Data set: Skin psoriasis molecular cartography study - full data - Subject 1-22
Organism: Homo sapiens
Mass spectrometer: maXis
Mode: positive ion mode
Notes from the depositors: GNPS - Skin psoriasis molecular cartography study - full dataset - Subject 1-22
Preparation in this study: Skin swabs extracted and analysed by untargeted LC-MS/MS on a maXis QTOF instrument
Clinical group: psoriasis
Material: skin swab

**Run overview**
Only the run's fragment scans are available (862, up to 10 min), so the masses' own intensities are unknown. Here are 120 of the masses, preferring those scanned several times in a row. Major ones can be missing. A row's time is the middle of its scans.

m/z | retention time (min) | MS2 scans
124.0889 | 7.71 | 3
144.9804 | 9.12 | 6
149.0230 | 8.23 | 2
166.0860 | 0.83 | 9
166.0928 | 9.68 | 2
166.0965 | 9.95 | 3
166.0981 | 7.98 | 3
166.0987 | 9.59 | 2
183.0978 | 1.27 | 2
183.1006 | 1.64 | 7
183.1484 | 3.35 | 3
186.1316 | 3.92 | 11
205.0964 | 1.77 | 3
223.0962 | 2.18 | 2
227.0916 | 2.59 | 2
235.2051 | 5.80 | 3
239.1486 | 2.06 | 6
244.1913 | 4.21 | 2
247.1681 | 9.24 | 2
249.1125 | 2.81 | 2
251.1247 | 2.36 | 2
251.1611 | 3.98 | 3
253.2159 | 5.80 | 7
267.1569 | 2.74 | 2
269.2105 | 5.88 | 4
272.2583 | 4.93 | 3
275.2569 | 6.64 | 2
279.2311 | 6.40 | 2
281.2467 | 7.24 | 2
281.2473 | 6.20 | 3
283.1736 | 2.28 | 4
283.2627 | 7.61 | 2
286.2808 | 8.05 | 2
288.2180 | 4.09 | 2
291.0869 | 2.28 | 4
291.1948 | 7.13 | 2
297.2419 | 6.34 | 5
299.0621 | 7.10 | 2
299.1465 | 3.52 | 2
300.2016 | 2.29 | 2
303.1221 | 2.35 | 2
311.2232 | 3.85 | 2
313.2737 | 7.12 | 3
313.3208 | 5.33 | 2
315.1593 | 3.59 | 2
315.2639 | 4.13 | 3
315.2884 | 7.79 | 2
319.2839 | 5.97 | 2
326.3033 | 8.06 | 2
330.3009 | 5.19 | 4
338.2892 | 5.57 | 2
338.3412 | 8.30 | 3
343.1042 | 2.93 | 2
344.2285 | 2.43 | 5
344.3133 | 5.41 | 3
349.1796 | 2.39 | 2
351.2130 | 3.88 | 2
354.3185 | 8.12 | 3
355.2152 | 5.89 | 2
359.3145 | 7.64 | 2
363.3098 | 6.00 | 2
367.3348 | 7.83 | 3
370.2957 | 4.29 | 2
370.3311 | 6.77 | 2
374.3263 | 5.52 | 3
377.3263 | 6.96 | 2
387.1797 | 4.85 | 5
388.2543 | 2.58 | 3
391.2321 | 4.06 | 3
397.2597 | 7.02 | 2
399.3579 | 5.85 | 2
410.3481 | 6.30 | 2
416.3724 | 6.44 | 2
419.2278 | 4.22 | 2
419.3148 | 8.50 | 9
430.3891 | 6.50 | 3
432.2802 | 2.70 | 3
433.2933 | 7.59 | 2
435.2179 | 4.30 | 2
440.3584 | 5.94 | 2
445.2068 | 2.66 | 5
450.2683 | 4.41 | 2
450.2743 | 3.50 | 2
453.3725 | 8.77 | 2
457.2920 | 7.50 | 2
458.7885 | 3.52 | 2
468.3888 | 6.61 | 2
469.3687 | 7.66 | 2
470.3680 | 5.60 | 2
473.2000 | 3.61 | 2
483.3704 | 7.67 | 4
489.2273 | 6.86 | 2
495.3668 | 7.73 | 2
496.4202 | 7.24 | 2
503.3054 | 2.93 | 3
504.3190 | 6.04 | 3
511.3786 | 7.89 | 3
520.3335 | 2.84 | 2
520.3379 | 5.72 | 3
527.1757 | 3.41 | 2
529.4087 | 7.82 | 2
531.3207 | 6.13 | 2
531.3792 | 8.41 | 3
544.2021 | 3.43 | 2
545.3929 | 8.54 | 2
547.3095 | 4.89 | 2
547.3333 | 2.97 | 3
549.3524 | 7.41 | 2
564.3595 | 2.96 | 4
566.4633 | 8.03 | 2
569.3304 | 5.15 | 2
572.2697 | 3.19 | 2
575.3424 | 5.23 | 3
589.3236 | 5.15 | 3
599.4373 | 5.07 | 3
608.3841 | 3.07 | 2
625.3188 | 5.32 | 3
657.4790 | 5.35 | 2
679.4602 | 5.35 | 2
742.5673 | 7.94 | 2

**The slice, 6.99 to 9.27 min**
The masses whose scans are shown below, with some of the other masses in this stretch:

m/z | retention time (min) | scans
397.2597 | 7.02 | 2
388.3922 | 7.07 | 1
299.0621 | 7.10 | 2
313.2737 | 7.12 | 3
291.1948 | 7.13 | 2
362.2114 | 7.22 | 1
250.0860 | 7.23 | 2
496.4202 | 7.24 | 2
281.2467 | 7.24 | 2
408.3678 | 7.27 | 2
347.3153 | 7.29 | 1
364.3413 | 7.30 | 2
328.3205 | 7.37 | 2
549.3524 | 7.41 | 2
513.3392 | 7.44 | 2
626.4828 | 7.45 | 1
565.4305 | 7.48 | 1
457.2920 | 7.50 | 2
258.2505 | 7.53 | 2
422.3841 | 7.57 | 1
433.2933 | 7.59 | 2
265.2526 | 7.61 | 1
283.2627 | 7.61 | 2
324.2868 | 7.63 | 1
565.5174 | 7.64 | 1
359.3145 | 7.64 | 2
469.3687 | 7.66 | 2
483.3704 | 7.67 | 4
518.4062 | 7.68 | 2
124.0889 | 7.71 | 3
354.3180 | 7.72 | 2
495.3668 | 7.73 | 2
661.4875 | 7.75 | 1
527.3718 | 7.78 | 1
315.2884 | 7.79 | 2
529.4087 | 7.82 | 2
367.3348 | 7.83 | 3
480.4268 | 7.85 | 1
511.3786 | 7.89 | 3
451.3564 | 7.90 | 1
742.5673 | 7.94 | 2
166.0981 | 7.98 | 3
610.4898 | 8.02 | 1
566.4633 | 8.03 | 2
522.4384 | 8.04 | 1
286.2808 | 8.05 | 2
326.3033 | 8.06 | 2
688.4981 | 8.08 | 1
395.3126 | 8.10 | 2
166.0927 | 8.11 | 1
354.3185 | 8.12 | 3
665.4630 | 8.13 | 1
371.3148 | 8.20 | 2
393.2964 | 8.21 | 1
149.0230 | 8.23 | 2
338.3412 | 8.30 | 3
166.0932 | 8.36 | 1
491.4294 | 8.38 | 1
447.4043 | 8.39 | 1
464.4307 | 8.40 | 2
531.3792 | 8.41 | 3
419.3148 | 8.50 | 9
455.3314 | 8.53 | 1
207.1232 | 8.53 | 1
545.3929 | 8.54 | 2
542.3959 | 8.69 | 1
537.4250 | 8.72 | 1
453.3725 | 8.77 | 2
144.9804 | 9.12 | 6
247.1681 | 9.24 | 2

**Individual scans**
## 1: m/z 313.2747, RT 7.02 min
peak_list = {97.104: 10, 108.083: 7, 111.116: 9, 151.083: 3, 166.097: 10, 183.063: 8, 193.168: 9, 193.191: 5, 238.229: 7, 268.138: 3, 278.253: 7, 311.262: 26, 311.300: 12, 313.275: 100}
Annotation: Ion formula probably C19H37O3+. This scan alone may not settle the call.

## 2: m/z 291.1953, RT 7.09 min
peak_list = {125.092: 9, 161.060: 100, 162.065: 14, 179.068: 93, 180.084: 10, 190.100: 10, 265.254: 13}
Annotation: [M+H]+ of C18H26O3; probably Octinoxate, CCCCC(CC)COC(=O)C=Cc1ccc(OC)cc1 or a near isomer.

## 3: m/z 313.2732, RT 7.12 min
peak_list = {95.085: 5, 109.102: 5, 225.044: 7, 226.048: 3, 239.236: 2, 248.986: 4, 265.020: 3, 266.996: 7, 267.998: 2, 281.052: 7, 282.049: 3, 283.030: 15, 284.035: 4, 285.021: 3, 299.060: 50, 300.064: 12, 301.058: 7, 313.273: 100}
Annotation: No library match. No formula scored well. Low-mass fragments fit 109.102 C8H13+, 95.085 C7H11+.

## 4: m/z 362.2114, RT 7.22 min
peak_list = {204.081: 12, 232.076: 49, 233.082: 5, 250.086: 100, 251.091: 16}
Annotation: Likely formula C24H27NO2 ([M+H]+, ion C24H28NO2+).
Chance of each structure for C24H27NO2 [M+H]+: Octocrylene, CCCCC(CC)COC(=O)C(C#N)=C(c1ccccc1)c1ccccc1 (34%); octan-2-yl 2-cyano-3,3-diphenylprop-2-enoate, CCCCCCC(C)OC(=O)C(C#N)=C(c1ccccc1)c1ccccc1 (4%); other (62%)
Fragment ions: 204.081 C15H10N+ (loss of C9H18O2); 232.076 C16H10NO+ (loss of C8H18O); 250.086 C16H12NO2+ (loss of C8H16)

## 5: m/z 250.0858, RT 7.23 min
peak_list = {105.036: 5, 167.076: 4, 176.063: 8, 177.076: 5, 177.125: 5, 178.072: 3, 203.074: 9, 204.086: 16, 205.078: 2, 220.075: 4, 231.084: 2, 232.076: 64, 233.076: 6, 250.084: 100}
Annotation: Likely formula C16H11NO2 ([M+H]+, ion C16H12NO2+). This scan alone may not settle the call.
Fragment ions: 176.063 C14H8+•; 203.074 C15H9N+•; 220.075 C15H10NO+ (loss of CH2O); 232.076 C16H10NO+ (loss of H2O); 250.084 precursor

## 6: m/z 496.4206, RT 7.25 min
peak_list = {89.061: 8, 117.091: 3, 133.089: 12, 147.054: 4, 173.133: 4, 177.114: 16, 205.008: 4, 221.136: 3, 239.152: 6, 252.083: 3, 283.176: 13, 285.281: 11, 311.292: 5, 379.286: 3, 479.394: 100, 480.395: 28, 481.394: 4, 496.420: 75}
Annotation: [M+NH4]+ of C26H54O7; a weak lead is 3,6,9,12,15,18-Hexaoxadotriacontan-1-ol, CCCCCCCCCCCCCCOCCOCCOCCOCCOCCOCCO or something close to it. Class: Organooxygen compounds.
Fragment ions: 283.176 C12H27O7+; 479.394 C26H55O7+ (loss of NH3); 496.420 precursor

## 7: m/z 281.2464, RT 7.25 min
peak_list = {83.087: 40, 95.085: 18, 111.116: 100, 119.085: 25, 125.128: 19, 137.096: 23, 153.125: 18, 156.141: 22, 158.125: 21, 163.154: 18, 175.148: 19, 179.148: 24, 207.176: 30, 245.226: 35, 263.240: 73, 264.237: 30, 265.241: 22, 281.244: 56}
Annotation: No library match. No formula scored well. Losses from the precursor: 2 H2O to 245.226. Low-mass fragments fit 111.116 C8H15+, 95.085 C7H11+.

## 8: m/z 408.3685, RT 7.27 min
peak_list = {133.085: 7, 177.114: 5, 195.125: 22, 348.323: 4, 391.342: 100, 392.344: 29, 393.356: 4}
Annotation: Likely formula C22H46O5 ([M+NH4]+, ion C22H50NO5+). This scan alone may not settle the call.
Chance of each structure for C22H46O5 [M+NH4]+: 2-[2-[2-(2-tetradecoxyethoxy)ethoxy]ethoxy]ethanol, CCCCCCCCCCCCCCOCCOCCOCCOCCO (33%); other (67%)
Fragment ions: 391.342 C22H47O5+ (loss of NH3)

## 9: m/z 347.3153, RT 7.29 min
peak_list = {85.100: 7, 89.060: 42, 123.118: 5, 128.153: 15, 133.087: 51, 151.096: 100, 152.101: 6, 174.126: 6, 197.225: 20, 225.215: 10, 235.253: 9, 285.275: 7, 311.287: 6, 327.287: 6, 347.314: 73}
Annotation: [M+H]+ of C20H42O4; a weak lead is 2-[2-(2-tetradecoxyethoxy)ethoxy]ethanol, CCCCCCCCCCCCCCOCCOCCOCCO or something close to it. This scan alone may not settle the call.
Fragment ions: 85.100 C6H13+; 151.096 C6H15O4+ (loss of C14H28); 347.314 precursor

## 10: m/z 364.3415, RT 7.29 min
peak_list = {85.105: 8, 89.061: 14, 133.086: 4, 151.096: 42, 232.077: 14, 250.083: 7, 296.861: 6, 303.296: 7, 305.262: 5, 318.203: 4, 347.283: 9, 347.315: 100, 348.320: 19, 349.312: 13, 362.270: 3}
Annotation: Comes out with scan 9, and together they fit one molecule, C20H42O4, as [M+H]+ there and [M+NH4]+ here. The ion is then C20H46NO4+.
Chance of each structure for C20H42O4 [M+NH4]+: 2-[2-(2-tetradecoxyethoxy)ethoxy]ethanol, CCCCCCCCCCCCCCOCCOCCOCCO (36%); CC(C)CCCCCCCCCCCOCCOCCOCCO (in silico) (3%); other (61%)
Fragment ions: 151.096 C6H15O4+; 347.315 C20H43O4+ (loss of NH3)

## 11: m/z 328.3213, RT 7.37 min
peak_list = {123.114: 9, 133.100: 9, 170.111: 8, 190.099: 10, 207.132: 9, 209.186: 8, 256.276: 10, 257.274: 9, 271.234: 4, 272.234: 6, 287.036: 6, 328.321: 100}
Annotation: Ion formula probably C20H42NO2+.

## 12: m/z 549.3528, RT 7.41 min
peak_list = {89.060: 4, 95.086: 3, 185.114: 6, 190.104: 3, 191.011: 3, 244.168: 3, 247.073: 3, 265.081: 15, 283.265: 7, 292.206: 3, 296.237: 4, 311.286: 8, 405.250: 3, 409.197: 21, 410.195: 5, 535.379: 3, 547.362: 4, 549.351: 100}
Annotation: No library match. No formula scored well. Low-mass fragments fit 95.086 C7H11+, 89.060 C4H9O2+. Possible markers: 89.060 (polyethylene glycol unit).

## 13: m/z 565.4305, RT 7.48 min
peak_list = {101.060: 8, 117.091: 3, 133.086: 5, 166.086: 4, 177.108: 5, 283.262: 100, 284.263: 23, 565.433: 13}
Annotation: [M+H]+ of C30H60O9; a weak lead is CCCCCCCCCCCCCCCC(=O)OCCOCCOCCOCCOCCOCCOCCO or something close to it.
Fragment ions: 101.060 C5H9O2+; 133.086 C6H13O3+; 283.262 C18H35O2+; 565.433 precursor

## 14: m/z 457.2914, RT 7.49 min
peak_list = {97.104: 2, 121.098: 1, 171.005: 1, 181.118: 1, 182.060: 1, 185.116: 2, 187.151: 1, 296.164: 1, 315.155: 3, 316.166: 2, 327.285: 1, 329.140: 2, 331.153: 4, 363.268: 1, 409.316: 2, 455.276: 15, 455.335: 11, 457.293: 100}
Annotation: Ion formula probably C26H42NaO5+. Another ion of the same compound would help confirm this.

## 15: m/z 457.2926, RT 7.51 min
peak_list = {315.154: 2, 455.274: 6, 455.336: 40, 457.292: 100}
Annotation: Ion formula probably C26H42NaO5+. Another ion of the same compound would help confirm this.

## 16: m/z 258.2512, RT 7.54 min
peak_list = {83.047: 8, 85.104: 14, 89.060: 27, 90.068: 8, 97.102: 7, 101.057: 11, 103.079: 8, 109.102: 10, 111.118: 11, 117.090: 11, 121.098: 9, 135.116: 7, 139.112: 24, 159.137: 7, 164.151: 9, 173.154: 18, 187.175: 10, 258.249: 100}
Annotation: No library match. No formula scored well.

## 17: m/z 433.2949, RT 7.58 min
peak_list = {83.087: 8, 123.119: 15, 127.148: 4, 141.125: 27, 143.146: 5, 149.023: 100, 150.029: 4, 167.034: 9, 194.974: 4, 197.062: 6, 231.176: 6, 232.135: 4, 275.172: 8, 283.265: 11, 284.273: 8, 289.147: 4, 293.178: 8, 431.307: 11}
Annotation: Ion formula probably C26H41O5+.
Fragment ions: 127.148 C9H19+; 149.023 C8H5O3+; 167.034 C8H7O4+; 283.265 C18H35O2+ (loss of C8H6O3)

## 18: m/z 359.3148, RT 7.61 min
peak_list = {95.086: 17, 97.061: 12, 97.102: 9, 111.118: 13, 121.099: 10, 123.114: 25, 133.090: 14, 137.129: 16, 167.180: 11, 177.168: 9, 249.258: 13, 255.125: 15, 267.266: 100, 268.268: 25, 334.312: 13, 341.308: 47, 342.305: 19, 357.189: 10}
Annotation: Composition C21H43O4+; not identified further. This scan alone may not settle the call.

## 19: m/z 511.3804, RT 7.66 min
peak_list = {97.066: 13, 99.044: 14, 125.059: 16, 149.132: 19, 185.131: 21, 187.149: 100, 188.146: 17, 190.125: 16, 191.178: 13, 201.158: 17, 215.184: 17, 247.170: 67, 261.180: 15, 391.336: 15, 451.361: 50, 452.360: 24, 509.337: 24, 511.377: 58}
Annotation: Ion formula probably C33H51O4+.
Fragment ions: 99.044 C5H7O2+; 125.059 C7H9O2+; 149.132 C11H17+; 185.131 C14H17+; 187.149 C14H19+; 191.178 C14H23+; 247.170 C16H23O2+; 391.336 C29H43+ (loss of C4H8O4); 511.377 precursor

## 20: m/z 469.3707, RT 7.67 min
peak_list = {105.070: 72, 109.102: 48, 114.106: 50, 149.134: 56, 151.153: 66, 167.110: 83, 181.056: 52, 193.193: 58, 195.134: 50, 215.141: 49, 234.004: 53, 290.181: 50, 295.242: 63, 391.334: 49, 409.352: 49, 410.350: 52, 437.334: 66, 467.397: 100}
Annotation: Ion formula probably C31H49O3+. This scan alone may not settle the call. Some main peaks are unassigned, so the spectrum may be mixed.

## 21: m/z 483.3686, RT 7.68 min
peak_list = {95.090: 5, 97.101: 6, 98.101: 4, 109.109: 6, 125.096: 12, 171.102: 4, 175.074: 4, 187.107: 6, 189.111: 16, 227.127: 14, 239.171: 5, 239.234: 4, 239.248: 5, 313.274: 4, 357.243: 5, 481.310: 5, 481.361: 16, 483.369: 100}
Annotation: Ion formula probably C28H51O6+. May be an in-source fragment.

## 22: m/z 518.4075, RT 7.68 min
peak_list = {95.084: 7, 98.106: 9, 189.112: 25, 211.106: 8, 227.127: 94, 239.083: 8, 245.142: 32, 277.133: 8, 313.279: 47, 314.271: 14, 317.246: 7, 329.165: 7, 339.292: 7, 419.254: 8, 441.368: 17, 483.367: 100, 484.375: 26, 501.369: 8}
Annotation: Composition C28H56NO7+; not identified further. Class: Glycerolipids. This scan alone may not settle the call.
Fragment ions: 189.112 C9H17O4+; 227.127 C12H19O4+; 245.142 C15H19NO2+•; 314.271 C18H36NO3+; 483.367 C28H51O6+ (loss of H2O + NH3)

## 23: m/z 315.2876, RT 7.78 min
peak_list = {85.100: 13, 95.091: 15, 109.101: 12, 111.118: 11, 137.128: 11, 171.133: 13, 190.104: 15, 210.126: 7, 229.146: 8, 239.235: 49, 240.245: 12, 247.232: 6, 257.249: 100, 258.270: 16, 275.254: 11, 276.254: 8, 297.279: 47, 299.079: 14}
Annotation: Ion formula probably C19H39O3+.
Chance of each structure for C19H38O3 [M+H]+: 2-hydroxypropyl hexadecanoate, CCCCCCCCCCCCCCCC(=O)OCC(C)O (11%); 1-hydroxypropyl hexadecanoate, CCCCCCCCCCCCCCCC(=O)OC(O)CC (4%); other (85%)
Fragment ions: 85.100 C6H13+; 109.101 C8H13+; 239.235 C16H31O+ (loss of C3H8O2); 257.249 C16H33O2+ (loss of C3H6O); 297.279 C19H37O2+ (loss of H2O)

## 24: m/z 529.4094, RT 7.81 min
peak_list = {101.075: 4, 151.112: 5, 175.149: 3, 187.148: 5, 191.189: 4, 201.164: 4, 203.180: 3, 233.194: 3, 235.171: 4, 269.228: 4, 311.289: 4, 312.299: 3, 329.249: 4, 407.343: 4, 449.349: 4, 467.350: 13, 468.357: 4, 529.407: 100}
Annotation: Ion formula probably C28H58NaO7+. Another ion of the same compound would help confirm this.

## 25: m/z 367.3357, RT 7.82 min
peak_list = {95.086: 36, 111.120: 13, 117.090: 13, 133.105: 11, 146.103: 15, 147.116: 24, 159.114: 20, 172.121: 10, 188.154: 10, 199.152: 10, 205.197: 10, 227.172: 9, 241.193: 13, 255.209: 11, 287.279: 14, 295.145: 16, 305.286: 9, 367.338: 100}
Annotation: Ion formula probably C27H43+.

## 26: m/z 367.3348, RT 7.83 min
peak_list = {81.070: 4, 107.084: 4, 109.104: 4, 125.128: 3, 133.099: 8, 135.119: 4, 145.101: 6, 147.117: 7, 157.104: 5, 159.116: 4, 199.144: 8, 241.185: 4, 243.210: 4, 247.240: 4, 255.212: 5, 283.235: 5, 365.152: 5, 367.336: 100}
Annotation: Ion formula probably C27H43+.

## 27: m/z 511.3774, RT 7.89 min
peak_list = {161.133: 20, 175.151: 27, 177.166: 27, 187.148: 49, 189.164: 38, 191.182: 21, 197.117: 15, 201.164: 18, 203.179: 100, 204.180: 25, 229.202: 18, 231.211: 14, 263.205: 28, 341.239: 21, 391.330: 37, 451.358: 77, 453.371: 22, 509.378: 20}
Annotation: Composition C33H51O4+; not identified further.
Fragment ions: 161.133 C12H17+; 187.148 C14H19+; 189.164 C14H21+; 197.117 C11H17O3+; 201.164 C15H21+; 203.179 C15H23+; 231.211 C17H27+; 451.358 C31H47O2+ (loss of C2H4O2); 453.371 C31H49O2+ (loss of C2H2O2)

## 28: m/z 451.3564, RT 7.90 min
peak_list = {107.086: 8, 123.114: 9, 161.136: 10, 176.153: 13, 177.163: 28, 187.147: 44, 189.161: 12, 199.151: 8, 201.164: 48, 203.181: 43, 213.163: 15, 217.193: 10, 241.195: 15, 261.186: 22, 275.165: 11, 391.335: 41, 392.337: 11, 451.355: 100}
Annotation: Composition C31H47O2+; not identified further.
Chance of each structure for C31H48O3 [M+H-H2O]+: methyl betulonate, C=C(C)C1CCC2(C(=O)OC)CCC3(C)C(CCC4C5(C)CCC(=O)C(C)(C)C5CCC43C)C12 (7%); COC(=O)C12CCC(C)(C)CC1C1=CCC3C4(C)CC=CC(C)(C)C4CCC3(C)C1(C)CC2O (3%); other (90%)
Fragment ions: 107.086 C8H11+; 177.163 C13H21+; 187.147 C14H19+; 201.164 C15H21+; 213.163 C16H21+; 241.195 C18H25+; 261.186 C17H25O2+ (loss of C14H22); 391.335 C29H43+ (loss of C2H4O2); 451.355 precursor

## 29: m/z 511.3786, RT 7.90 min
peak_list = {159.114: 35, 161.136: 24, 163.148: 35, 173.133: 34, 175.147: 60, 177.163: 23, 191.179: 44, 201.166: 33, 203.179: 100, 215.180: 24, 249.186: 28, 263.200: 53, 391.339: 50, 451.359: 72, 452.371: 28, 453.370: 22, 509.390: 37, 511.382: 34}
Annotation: Ion formula probably C33H51O4+.
Fragment ions: 163.148 C12H19+; 173.133 C13H17+; 175.147 C13H19+; 177.163 C13H21+; 191.179 C14H23+; 203.179 C15H23+; 215.180 C16H23+; 249.186 C16H25O2+; 263.200 C17H27O2+; 391.339 C29H43+ (loss of C4H8O4); 451.359 C31H47O2+ (loss of C2H4O2); 453.370 C31H49O2+ (loss of C2H2O2); 511.382 precursor

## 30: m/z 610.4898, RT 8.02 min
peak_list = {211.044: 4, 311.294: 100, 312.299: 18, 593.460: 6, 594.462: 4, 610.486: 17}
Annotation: Likely formula C32H64O9 ([M+NH4]+, ion C32H68NO9+). Class: Fatty Acyls.
Chance of each structure for C32H64O9 [M+NH4]+: CCCCCCCCCCCCCCCCCC(=O)OCCOCCOCCOCCOCCOCCOCCO (57%); other (43%)
Fragment ions: 311.294 C20H39O2+; 593.460 C32H65O9+ (loss of NH3); 610.486 precursor

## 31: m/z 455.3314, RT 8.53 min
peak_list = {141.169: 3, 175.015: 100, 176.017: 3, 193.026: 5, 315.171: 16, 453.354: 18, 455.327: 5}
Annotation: Likely formula C26H47O4P ([M+H]+, ion C26H48O4P+). Class: Organic phosphoric acids and derivatives.
Chance of each structure for C26H47O4P [M+H]+: bis(8-methylnonyl) phenyl phosphate, CC(C)CCCCCCCOP(=O)(OCCCCCCCC(C)C)Oc1ccccc1 (22%); didecyl phenyl phosphate, CCCCCCCCCCOP(=O)(OCCCCCCCCCC)Oc1ccccc1 (16%); (4-hydroxyphenyl) bis(8-methylnonyl) phosphite, CC(C)CCCCCCCOP(OCCCCCCCC(C)C)Oc1ccc(O)cc1 (3%); other (59%)
Fragment ions: 175.015 C6H8O4P+; 315.171 C16H28O4P+ (loss of C10H20); 455.327 precursor

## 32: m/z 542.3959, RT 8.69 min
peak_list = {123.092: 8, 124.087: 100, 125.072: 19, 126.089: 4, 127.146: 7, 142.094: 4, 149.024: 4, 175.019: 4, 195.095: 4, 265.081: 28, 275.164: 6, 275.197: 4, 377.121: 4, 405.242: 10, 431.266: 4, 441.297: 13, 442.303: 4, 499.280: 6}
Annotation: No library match. No formula scored well. Low-mass fragments fit 125.072 C6H9N2O+, 123.092 C7H11N2+.

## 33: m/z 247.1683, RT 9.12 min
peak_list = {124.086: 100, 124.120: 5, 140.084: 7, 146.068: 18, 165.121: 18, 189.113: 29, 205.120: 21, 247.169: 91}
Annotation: Ion formula probably C12H19N6+. This scan alone may not settle the call.
Fragment ions: 124.086 C6H10N3+ (loss of C6H9N3); 189.113 C10H13N4+ (loss of C2H6N2); 205.120 C9H13N6+ (loss of C3H6); 247.169 precursor

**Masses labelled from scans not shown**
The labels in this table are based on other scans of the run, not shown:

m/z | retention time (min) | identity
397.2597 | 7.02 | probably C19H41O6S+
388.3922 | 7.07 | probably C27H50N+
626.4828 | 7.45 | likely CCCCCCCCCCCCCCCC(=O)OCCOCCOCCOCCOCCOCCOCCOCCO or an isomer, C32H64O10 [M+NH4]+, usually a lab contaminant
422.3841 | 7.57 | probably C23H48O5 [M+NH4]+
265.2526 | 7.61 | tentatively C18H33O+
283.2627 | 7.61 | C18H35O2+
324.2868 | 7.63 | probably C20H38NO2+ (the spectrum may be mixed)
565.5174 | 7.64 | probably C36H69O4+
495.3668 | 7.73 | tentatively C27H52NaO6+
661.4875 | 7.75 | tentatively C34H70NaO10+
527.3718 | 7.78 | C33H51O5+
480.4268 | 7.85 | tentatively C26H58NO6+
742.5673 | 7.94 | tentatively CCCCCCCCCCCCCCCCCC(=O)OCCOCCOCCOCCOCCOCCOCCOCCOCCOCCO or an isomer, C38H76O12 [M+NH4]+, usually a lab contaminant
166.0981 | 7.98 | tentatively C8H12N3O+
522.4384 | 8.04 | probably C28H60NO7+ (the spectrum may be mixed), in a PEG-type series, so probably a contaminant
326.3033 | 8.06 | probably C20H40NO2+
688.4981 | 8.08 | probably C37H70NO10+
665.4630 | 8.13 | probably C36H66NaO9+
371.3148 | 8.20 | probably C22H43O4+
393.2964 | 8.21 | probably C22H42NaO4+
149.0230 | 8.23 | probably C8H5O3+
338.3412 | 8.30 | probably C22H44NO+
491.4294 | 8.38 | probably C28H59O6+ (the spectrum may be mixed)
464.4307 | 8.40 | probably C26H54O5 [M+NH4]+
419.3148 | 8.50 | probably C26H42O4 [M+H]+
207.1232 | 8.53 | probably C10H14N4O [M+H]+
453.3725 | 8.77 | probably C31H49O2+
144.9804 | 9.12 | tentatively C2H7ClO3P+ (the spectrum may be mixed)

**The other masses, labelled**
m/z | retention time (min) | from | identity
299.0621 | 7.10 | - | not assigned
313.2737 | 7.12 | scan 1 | tentatively C19H37O3+
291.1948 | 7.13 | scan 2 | likely Octinoxate or an isomer, C18H26O3 [M+H]+, usually a lab contaminant
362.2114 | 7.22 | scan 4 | probably C24H27NO2 [M+H]+
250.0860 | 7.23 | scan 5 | probably C16H11NO2 [M+H]+
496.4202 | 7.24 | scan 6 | tentatively 3,6,9,12,15,18-Hexaoxadotriacontan-1-ol or an isomer, C26H54O7 [M+NH4]+, usually a lab contaminant
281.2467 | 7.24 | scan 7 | not assigned
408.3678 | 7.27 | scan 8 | probably C22H46O5 [M+NH4]+, in a PEG-type series, so probably a contaminant
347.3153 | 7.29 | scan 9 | tentatively 2-[2-(2-tetradecoxyethoxy)ethoxy]ethanol or an isomer, C20H42O4 [M+H]+, usually a lab contaminant
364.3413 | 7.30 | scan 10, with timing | probably [M+NH4]+ of the molecule that gives 347.3153 (tentatively 2-[2-(2-tetradecoxyethoxy)ethoxy]ethanol or an isomer), usually a lab contaminant
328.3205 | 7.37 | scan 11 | tentatively C20H42NO2+
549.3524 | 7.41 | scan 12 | not assigned
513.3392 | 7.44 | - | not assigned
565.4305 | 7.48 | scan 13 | tentatively CCCCCCCCCCCCCCCC(=O)OCCOCCOCCOCCOCCOCCOCCO or an isomer, C30H60O9 [M+H]+, usually a lab contaminant
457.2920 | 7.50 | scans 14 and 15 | tentatively C26H42NaO5+
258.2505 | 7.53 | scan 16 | not assigned
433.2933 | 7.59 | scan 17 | tentatively C26H41O5+
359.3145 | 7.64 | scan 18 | probably C21H43O4+
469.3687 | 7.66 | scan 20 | tentatively C31H49O3+ (the spectrum may be mixed)
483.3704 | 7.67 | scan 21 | tentatively C28H51O6+
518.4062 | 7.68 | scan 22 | probably C28H56NO7+
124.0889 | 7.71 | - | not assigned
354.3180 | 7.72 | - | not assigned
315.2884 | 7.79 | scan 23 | tentatively C19H39O3+
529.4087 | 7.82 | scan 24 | tentatively C28H58NaO7+
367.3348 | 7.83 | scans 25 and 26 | tentatively C27H43+
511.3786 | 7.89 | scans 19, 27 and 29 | tentatively C33H51O4+
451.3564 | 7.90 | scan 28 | C31H47O2+
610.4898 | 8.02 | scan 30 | probably C32H64O9 [M+NH4]+, in a PEG-type series, so probably a contaminant
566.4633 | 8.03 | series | probably a PEG-type polymer or detergent, one of a series with steps of C2H4O
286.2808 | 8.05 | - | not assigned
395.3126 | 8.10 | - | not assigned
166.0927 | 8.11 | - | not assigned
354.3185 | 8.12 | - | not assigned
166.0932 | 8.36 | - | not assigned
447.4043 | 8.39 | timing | probably [M+H]+ of the molecule that gives 464.4307 (C26H54O5)
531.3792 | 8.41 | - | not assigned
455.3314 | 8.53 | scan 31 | probably C26H47O4P [M+H]+
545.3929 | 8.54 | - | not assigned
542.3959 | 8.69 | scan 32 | not assigned
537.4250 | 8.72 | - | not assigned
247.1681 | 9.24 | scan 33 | tentatively C12H19N6+

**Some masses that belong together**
- At 7.29 min, 2 masses probably come from one molecule, tentatively 2-[2-(2-tetradecoxyethoxy)ethoxy]ethanol or an isomer (C20H42O4), usually a lab contaminant: 347.3153 [M+H]+ and 364.3413 [M+NH4]+.
- At 8.40 min, 2 masses probably come from one molecule, C26H54O5: 464.4307 [M+NH4]+ and 447.4043 [M+H]+.